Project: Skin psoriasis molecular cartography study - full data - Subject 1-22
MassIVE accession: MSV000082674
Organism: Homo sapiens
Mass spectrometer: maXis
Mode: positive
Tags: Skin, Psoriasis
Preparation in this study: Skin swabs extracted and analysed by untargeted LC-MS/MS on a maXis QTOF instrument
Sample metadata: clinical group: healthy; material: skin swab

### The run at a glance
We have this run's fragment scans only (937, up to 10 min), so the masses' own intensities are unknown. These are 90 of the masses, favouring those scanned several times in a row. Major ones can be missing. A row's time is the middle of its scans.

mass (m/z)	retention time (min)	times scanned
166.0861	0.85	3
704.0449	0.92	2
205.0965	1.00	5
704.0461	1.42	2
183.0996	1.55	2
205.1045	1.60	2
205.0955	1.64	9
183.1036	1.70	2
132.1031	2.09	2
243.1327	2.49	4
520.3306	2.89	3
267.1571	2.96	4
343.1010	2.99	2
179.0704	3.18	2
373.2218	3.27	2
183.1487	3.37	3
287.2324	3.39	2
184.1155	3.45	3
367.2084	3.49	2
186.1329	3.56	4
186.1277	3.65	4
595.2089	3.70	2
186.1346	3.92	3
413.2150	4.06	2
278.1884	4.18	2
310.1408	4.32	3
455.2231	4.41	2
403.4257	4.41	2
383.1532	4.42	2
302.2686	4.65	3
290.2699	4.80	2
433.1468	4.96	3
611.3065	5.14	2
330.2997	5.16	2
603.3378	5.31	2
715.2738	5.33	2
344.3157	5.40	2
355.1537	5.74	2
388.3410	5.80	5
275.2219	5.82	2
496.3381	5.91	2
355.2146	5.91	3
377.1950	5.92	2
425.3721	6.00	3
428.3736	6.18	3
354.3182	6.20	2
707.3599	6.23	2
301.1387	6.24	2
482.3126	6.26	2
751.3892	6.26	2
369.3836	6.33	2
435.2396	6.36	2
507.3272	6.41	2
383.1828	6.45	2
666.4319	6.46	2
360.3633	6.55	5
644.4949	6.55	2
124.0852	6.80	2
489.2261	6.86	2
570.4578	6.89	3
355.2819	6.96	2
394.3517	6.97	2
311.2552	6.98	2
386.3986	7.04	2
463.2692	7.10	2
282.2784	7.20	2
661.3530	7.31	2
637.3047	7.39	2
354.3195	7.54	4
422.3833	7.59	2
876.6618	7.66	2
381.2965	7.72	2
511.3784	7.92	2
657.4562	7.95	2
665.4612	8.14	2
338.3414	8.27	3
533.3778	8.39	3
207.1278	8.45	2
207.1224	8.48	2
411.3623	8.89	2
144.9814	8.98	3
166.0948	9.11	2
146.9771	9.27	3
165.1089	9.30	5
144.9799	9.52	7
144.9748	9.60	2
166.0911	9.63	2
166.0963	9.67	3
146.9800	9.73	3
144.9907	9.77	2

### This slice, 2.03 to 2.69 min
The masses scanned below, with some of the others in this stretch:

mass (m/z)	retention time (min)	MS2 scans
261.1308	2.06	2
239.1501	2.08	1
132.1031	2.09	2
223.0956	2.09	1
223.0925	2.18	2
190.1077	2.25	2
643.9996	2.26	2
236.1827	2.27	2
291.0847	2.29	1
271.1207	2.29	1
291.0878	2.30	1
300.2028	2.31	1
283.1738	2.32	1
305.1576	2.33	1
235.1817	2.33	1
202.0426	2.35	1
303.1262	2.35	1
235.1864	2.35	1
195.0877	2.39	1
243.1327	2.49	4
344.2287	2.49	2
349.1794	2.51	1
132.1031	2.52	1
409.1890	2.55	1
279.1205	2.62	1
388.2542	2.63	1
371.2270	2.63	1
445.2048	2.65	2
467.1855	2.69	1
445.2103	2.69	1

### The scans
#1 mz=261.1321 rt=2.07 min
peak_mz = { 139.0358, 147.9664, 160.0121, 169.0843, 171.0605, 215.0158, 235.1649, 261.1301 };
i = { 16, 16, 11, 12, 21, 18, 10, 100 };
Best ion formula, uncertain: C10H22NaO6+. Another ion of the same compound would help confirm this.

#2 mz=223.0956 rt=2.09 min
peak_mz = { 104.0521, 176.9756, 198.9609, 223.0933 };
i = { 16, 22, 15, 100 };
Best ion formula, uncertain: C10H16NaO4+. A better scan would help confirm this.

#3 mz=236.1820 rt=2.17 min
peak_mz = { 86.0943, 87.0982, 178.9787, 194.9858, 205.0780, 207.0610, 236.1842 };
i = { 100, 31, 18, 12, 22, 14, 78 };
Best ion formula, uncertain: C14H23N2O+. What was isolated is the M+1 isotope of that ion.

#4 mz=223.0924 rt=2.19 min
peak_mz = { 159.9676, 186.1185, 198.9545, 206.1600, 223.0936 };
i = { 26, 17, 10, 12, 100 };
Best ion formula, uncertain: C10H16NaO4+. A better scan would help confirm this.

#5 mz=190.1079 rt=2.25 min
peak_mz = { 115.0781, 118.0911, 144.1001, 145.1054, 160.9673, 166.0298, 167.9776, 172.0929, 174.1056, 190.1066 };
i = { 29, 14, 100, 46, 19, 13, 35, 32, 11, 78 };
Composition C8H16NO4+; not identified further. A better scan would help confirm this. Some main peaks are unassigned, so the spectrum may be mixed.

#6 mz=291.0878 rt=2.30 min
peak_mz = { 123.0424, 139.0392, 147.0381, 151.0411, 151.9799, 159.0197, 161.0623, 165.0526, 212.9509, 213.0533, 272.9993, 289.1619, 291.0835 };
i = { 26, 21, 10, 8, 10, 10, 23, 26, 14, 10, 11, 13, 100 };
Ion C15H15O6+, likely [M+H]+ of C15H14O6; structure open.

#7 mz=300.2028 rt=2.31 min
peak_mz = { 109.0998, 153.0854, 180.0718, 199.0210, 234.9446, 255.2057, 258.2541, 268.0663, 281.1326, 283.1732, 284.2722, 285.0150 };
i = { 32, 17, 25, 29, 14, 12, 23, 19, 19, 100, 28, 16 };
Best ion formula, uncertain: C12H30NO7+. A better scan would help confirm this.

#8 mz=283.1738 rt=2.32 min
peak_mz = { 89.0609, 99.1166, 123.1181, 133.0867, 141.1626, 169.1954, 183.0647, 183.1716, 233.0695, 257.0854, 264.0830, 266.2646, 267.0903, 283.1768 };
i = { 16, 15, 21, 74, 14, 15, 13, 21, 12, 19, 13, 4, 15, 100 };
Composition C12H27O7+; not identified further. A better scan would help confirm this.

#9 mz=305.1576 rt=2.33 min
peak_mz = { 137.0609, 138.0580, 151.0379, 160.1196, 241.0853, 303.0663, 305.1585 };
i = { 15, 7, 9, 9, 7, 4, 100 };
Composition C12H26NaO7+; not identified further. Another ion of the same compound would help confirm this.

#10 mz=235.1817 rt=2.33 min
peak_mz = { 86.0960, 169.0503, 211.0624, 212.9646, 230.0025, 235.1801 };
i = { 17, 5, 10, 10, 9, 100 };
Composition C14H23N2O+; not identified further. A better scan would help confirm this.

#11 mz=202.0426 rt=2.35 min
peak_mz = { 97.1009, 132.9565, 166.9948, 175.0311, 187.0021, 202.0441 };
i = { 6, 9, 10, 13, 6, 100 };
[M+H]+ of C10H7N3S: Thiabendazole, c1ccc2[nH]c(-c3cscn3)nc2c1.

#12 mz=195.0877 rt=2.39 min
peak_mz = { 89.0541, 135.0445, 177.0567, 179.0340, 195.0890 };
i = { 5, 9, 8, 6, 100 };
Best ion formula, uncertain: C8H11N4O2+.

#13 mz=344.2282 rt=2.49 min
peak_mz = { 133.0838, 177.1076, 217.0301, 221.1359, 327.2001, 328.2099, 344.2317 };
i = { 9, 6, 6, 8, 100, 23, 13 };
[M+NH4]+ of C14H30O8: heptaethylene glycol, OCCOCCOCCOCCOCCOCCOCCO. Class: Organooxygen compounds. A better scan would help confirm this.
Peak assignments: 327.2001 = C14H31O8+ (loss of NH3)
Chance of each structure for C14H30O8 [M+NH4]+: heptaethylene glycol, OCCOCCOCCOCCOCCOCCOCCO: 0.91; something else: 0.09

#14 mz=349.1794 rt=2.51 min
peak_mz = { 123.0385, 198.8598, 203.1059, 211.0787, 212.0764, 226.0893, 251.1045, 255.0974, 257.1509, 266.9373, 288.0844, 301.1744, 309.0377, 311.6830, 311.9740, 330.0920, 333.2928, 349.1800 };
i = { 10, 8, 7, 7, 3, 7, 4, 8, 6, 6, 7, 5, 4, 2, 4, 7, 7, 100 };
Best ion formula, uncertain: C18H30NaO3S+. Another ion of the same compound would help confirm this.

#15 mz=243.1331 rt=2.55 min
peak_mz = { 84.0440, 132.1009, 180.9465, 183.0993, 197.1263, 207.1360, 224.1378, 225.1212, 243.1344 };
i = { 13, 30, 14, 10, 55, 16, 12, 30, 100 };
Composition C11H19N2O4+; not identified further. A better scan would help confirm this.

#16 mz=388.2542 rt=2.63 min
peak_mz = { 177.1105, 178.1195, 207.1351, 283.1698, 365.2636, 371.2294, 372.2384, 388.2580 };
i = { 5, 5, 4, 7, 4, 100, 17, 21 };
Likely Octaethylene glycol, OCCOCCOCCOCCOCCOCCOCCOCCO (C16H34O9, [M+NH4]+). Class: Organooxygen compounds. A better scan would help confirm this.
Peak assignments: 388.2580 = C16H38NO9+ precursor; 371.2294 = C16H35O9+ (loss of NH3)
Chance of each structure for C16H34O9 [M+NH4]+: Octaethylene glycol, OCCOCCOCCOCCOCCOCCOCCOCCO: 0.85; something else: 0.15

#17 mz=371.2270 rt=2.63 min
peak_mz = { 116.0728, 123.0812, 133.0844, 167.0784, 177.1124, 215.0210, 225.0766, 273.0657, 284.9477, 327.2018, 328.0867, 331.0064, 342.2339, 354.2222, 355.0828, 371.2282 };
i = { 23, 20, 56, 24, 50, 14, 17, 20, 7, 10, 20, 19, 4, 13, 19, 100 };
Comes out with scan 16, and the two masses fit one molecule, C16H34O9, as [M+NH4]+ there and [M+H]+ here. So this ion is probably C16H35O9+.

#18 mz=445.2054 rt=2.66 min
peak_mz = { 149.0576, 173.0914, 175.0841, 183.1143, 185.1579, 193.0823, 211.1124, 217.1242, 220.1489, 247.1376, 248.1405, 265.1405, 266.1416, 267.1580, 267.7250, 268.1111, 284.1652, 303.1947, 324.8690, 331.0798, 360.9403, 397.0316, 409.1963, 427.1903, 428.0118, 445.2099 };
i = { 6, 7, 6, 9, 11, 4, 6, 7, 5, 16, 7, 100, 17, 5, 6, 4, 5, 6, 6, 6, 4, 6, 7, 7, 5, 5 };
Ion C21H33O10+, likely [M+H]+ of C21H32O10; structure open. Some main peaks are unassigned, so the spectrum may be mixed.

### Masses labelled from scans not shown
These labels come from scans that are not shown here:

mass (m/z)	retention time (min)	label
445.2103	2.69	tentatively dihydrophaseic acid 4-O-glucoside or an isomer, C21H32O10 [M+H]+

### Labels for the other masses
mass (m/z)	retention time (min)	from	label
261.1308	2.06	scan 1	tentatively C10H22NaO6+
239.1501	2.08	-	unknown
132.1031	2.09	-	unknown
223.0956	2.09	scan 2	tentatively C10H16NaO4+
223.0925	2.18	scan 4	tentatively C10H16NaO4+
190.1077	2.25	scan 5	probably C8H16NO4+ (the spectrum may be mixed)
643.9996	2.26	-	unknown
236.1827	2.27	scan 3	perhaps an isotope peak of C14H23N2O+
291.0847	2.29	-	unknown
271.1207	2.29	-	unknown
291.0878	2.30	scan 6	probably C15H14O6 [M+H]+
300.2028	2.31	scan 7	tentatively C12H30NO7+
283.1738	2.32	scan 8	probably C12H27O7+
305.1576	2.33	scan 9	probably C12H26NaO7+
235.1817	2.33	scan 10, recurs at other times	probably C14H23N2O+ (perhaps background, or a peak's tail)
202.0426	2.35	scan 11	likely Thiabendazole, C10H7N3S [M+H]+
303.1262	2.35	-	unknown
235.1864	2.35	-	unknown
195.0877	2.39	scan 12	tentatively C8H11N4O2+
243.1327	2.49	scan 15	probably C11H19N2O4+
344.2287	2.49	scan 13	likely heptaethylene glycol, C14H30O8 [M+NH4]+, usually a lab contaminant
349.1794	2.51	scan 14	tentatively C18H30NaO3S+
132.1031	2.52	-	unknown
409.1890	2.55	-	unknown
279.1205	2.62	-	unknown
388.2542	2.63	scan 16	likely Octaethylene glycol, C16H34O9 [M+NH4]+, usually a lab contaminant
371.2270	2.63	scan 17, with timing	probably [M+H]+ of the molecule that gives 388.2542 (likely Octaethylene glycol), usually a lab contaminant
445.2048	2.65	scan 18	probably C21H32O10 [M+H]+ (the spectrum may be mixed)
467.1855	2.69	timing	probably [M+Na]+ of the molecule that gives 445.2048 (C21H32O10)

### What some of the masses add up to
- At 2.63 min, 2 masses probably come from one molecule, likely Octaethylene glycol (C16H34O9), usually a lab contaminant: 388.2542 [M+NH4]+ and 371.2270 [M+H]+.
- At 2.65 min, 2 masses probably come from one molecule, C21H32O10: 445.2048 [M+H]+ and 467.1855 [M+Na]+.